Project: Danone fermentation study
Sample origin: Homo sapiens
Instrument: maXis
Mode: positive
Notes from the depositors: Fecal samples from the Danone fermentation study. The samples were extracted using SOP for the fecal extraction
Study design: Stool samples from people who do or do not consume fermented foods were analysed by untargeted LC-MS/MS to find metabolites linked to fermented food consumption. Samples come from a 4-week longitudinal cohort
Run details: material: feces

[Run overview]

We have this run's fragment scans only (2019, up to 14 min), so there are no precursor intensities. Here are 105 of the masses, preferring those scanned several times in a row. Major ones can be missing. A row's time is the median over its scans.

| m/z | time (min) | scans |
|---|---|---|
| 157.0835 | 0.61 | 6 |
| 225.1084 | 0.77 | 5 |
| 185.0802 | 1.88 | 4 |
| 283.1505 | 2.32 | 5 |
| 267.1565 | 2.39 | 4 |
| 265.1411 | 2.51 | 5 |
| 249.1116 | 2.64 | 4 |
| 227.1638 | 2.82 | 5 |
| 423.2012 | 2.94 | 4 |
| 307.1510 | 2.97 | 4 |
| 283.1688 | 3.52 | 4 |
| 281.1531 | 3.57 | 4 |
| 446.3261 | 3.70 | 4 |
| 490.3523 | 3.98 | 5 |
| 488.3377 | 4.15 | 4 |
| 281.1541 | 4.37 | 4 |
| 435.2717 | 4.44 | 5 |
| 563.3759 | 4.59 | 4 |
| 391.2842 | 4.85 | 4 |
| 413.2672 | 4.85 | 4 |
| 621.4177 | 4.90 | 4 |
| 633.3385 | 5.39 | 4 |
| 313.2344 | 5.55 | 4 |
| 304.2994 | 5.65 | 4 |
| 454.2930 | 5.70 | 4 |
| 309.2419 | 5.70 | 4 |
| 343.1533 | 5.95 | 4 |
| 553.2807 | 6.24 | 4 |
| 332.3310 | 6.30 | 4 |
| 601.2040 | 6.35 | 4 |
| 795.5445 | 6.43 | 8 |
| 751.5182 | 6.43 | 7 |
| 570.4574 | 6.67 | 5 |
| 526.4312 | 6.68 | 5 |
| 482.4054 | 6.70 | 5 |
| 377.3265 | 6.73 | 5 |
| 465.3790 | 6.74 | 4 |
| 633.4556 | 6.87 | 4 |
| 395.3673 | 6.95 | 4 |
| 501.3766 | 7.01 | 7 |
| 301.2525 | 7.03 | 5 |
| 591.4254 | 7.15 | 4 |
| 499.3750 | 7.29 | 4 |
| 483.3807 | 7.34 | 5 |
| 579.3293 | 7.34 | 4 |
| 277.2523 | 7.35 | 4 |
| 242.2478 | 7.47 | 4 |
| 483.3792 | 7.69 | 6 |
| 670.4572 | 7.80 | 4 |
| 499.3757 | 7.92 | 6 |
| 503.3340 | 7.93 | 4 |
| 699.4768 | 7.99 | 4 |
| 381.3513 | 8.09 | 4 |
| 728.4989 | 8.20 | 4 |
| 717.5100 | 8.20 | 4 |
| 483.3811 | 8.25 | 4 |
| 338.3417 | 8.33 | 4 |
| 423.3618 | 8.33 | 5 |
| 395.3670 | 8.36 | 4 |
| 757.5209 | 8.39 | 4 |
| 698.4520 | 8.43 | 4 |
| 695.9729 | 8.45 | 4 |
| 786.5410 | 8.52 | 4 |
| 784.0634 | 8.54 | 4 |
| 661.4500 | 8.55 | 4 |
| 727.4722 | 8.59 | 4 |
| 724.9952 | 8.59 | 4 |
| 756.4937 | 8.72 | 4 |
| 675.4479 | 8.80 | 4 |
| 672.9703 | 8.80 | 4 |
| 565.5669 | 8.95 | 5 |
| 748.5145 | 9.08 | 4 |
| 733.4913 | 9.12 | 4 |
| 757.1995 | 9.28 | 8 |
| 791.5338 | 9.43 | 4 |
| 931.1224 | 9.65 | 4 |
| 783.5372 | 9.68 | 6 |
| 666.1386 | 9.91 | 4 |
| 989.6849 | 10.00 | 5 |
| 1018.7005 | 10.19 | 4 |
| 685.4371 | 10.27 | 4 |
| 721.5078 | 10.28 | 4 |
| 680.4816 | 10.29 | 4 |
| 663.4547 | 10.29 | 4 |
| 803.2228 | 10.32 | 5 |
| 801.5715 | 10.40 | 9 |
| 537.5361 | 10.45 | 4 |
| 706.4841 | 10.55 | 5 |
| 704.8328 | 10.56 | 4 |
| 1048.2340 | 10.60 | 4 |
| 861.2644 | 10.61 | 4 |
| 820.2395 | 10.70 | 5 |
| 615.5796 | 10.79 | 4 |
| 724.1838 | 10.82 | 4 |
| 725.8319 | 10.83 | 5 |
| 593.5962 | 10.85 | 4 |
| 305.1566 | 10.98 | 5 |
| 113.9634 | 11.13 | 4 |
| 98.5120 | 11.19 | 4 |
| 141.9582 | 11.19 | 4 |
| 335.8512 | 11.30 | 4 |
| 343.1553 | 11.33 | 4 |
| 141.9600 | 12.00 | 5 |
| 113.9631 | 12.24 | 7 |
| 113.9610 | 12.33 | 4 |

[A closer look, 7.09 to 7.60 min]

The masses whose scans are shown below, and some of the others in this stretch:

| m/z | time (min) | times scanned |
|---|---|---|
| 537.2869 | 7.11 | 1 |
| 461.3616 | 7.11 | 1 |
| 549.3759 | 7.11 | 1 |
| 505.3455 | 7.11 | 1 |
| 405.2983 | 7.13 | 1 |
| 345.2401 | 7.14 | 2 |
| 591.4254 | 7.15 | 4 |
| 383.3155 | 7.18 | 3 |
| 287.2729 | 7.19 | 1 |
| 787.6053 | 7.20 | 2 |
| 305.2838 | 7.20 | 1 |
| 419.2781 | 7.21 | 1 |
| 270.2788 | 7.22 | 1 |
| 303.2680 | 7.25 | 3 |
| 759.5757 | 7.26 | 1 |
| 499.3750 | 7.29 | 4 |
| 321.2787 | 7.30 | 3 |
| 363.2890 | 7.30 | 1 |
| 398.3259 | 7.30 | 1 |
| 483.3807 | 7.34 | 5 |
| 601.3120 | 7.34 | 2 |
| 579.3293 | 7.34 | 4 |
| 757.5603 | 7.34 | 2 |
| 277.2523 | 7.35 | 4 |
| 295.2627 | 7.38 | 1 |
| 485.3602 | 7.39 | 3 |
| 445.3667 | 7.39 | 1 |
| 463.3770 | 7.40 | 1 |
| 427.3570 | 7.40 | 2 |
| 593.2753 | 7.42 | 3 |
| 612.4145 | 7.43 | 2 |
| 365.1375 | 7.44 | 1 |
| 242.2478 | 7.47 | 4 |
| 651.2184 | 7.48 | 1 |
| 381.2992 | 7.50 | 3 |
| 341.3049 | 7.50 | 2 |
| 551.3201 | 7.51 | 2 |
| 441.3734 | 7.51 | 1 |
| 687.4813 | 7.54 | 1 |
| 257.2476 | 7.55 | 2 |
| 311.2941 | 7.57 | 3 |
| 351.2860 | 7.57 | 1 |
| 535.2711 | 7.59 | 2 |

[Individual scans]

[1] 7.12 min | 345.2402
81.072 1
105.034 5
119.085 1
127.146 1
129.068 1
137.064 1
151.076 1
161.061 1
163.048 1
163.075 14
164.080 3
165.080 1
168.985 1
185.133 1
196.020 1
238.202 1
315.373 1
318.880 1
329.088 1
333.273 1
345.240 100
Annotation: Best ion formula, uncertain: C22H33O3+. A better scan would help confirm this. Estimated probability 0.88.
Possible structures for C22H32O3 [M+H]+ (probability): CCCC1(C)OC1CCC(C)=CCCOc1ccc2c(c1)OCC2C (0.16); CCCC1(C)OC1CCC(C)=CCCOc1ccc2c(c1)OC(C)C2 (0.14); CC(=CCOc1ccc2c(c1)OCCC2)CCC1OC1(C)CC(C)C (0.07); other (0.63)

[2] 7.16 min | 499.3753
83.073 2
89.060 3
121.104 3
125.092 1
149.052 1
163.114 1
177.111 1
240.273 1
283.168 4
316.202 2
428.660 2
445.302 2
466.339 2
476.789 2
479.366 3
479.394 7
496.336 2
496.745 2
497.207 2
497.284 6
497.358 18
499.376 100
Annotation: Best ion formula, uncertain: C30H52NaO4+.

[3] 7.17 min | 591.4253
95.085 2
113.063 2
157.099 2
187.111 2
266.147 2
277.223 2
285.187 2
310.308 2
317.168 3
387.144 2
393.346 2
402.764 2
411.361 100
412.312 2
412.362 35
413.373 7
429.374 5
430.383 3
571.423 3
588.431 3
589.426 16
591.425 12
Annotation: Likely formula C35H58O7 ([M+H]+, ion C35H59O7+). Estimated probability 0.92.
Possible structures for C35H58O7 [M+H]+ (probability): CCC(CCC(C)C1CCC2C3C(=O)C=C4CC(OC5OC(CO)C(O)C(O)C5O)CCC4(C)C3CCC12C)C(C)C (0.47); other (0.53)

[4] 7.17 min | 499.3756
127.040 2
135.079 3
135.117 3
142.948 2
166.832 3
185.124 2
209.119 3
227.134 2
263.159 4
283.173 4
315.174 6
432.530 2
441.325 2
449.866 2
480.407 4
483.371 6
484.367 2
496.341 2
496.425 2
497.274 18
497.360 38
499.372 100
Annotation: Best ion formula, uncertain: C30H52NaO4+.

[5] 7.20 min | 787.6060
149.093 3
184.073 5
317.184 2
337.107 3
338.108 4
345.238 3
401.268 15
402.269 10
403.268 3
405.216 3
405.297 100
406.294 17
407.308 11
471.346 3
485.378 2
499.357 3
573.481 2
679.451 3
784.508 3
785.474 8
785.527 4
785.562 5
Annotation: Likely formula C23H42O4 ([2M+Na]+, ion C46H84NaO8+). Estimated probability 0.87. Likely class: Fatty Acyls. Another ion of the same compound would help confirm this.

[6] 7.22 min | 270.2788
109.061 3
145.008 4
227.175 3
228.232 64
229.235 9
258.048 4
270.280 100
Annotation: Composition C17H36NO+; not identified further. Estimated probability 0.98.
Possible structures for C17H35NO [M+H]+ (probability): N-(propan-2-yl)tetradecanamide, CCCCCCCCCCCCCC(=O)NC(C)C (0.20); 12-methyl-N-propan-2-yltridecanamide, CC(C)CCCCCCCCCCC(=O)NC(C)C (0.09); 2-hexyl-N-propan-2-yloctanamide, CCCCCCC(CCCCCC)C(=O)NC(C)C (0.03); other (0.68)

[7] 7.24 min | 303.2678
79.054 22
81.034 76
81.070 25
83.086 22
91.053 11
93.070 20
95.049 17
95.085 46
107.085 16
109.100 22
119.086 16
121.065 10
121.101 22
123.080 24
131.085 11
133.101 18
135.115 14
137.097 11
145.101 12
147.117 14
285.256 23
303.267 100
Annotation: Assigned ions: 95.085 C7H11+, 81.034 C5H5O+. Composition C21H35O+; not identified further. Estimated probability 1.00.

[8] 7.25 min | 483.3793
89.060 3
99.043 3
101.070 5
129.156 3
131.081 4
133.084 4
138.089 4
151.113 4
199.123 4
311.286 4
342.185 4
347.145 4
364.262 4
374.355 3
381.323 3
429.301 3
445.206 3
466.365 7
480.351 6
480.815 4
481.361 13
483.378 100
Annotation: Small ions: 131.081 C5H11N2O2+, 101.070 C4H9N2O+, 89.060 C4H9O2+. Commonly read as 89.060 (polyethylene glycol unit), though other structures fit.

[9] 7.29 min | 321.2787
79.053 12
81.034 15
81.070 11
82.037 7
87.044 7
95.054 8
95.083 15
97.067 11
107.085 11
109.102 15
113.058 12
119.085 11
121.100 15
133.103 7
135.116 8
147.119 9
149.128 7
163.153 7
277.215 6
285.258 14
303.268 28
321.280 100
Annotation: Composition C21H37O2+; not identified further. A better scan would help confirm this.

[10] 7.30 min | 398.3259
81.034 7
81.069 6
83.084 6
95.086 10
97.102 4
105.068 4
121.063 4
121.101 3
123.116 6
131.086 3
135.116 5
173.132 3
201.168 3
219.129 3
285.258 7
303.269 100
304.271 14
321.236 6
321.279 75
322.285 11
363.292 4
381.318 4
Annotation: Likely formula C23H40O4 ([M+NH4]+, ion C23H44NO4+). Estimated probability 0.96.

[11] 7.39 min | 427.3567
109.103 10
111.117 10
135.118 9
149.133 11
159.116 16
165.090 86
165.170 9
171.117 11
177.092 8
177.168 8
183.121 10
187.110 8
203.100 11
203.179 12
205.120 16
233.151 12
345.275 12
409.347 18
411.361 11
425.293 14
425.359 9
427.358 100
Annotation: Assigned product ions: 409.347 C29H45O+, 203.179 C15H23+, 165.090 C10H13O2+, 159.116 C12H15+. Composition C29H47O2+; not identified further. Estimated probability 0.93.

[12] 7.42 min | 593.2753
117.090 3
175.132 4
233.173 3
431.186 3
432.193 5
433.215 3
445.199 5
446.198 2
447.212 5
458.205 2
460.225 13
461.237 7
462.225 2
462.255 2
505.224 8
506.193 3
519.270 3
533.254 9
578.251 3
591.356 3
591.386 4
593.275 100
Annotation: Best ion formula, uncertain: C35H37N4O5+. Estimated probability 0.58. Likely class: Tetrapyrroles and derivatives.

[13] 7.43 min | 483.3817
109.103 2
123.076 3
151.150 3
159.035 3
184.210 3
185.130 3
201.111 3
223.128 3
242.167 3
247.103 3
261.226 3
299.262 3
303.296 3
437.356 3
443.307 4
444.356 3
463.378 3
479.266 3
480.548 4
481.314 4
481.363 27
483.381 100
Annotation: Best ion formula, uncertain: C32H51O3+. A better scan would help confirm this.

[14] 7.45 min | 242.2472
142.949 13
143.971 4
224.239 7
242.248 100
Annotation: Best ion formula, uncertain: C15H32NO+.

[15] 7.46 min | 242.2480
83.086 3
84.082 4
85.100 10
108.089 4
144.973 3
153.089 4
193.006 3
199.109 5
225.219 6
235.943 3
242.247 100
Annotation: Fragment formulas: 84.082 C5H10N+, 83.086 C6H11+. Best ion formula, uncertain: C15H32NO+.

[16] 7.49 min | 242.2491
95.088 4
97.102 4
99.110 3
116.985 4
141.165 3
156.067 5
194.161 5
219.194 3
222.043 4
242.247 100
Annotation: Best ion formula, uncertain: C15H32NO+. A better scan would help confirm this.

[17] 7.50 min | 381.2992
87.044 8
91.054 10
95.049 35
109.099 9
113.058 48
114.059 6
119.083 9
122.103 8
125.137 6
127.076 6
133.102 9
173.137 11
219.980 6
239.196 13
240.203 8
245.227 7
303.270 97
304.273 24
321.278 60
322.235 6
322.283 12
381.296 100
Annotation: Mass differences fit C2H4O2 to 321.278. Small ions: 91.054 C7H7+, 87.044 C4H7O2+.

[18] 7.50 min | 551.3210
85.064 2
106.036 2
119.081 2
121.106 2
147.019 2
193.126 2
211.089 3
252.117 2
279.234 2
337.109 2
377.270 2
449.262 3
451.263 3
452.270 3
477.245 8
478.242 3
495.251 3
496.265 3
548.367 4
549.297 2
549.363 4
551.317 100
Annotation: Best ion formula, uncertain: C28H48NaO9+. Another ion of the same compound would help confirm this.

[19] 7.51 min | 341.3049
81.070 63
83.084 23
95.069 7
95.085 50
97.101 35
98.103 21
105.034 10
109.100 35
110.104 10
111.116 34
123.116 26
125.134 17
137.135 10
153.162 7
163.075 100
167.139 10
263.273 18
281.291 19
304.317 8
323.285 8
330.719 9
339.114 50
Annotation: Assigned product ions: 95.085 C7H11+, 81.070 C6H9+. Likely formula C21H40O3 ([M+H]+, ion C21H41O3+).

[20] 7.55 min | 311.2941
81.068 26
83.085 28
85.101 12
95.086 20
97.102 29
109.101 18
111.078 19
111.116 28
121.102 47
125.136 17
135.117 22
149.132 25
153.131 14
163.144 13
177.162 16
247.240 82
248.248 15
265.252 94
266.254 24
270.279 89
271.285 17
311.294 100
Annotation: Composition C20H39O2+; not identified further. A better scan would help confirm this.

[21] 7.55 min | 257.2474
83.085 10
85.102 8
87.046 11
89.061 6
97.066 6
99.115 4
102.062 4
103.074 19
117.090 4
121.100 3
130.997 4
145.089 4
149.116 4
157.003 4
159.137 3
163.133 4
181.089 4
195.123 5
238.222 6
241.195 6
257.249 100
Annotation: Small ions: 85.102 C6H13+, 83.085 C6H11+.

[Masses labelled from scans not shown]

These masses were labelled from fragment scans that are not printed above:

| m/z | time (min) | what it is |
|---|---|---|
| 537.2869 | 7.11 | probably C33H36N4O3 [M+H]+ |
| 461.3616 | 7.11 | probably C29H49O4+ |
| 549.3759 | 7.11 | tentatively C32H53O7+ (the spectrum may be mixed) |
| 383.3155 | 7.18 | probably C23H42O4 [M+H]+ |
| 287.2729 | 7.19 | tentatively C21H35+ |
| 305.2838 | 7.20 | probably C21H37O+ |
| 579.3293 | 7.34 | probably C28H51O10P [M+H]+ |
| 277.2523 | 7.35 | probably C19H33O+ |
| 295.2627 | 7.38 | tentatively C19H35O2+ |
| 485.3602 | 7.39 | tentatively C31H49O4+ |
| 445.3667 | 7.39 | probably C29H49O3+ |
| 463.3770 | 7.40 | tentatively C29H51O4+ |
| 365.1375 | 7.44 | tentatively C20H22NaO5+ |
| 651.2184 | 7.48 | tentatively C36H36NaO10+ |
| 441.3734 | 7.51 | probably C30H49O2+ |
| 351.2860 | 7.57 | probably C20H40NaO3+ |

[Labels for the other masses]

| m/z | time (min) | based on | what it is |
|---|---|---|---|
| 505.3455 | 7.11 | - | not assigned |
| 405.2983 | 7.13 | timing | probably [M+Na]+ of the molecule that gives 383.3155 (C23H42O4) |
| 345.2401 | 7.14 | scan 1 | tentatively C22H33O3+ |
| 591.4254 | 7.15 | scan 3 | probably C35H58O7 [M+H]+ |
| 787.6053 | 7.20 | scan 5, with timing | probably [2M+Na]+ of the molecule that gives 383.3155 (C23H42O4) |
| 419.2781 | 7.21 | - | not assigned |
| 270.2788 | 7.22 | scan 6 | C17H36NO+ |
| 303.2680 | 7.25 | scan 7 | C21H35O+ |
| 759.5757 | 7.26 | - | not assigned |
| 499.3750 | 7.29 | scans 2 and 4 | tentatively C30H52NaO4+ |
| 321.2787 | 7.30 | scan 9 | probably C21H37O2+ |
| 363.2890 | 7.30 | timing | probably [M+H-H2O]+ of the molecule that gives 398.3259 (C23H40O4) |
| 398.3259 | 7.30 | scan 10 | probably C23H40O4 [M+NH4]+ |
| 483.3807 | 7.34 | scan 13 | tentatively C32H51O3+ |
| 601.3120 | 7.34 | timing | probably [M+Na]+ of the molecule that gives 579.3293 (C28H51O10P) |
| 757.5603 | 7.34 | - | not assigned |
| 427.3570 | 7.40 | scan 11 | C29H47O2+ |
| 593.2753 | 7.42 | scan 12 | tentatively C35H37N4O5+ |
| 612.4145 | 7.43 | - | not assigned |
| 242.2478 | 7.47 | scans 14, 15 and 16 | tentatively C15H32NO+ |
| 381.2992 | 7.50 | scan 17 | not assigned |
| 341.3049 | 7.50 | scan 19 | probably C21H40O3 [M+H]+ |
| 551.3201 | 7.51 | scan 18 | tentatively C28H48NaO9+ |
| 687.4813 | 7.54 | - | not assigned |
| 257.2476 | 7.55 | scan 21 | not assigned |
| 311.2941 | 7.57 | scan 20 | probably C20H39O2+ |
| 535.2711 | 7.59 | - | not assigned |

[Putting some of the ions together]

- At 7.18 min, 3 masses probably come from one molecule, C23H42O4: 383.3155 [M+H]+, 405.2983 [M+Na]+ and 787.6053 [2M+Na]+.
- At 7.30 min, 2 masses probably come from one molecule, C23H40O4: 398.3259 [M+NH4]+ and 363.2890 [M+H-H2O]+.
- At 7.34 min, 2 masses probably come from one molecule, C28H51O10P: 579.3293 [M+H]+ and 601.3120 [M+Na]+.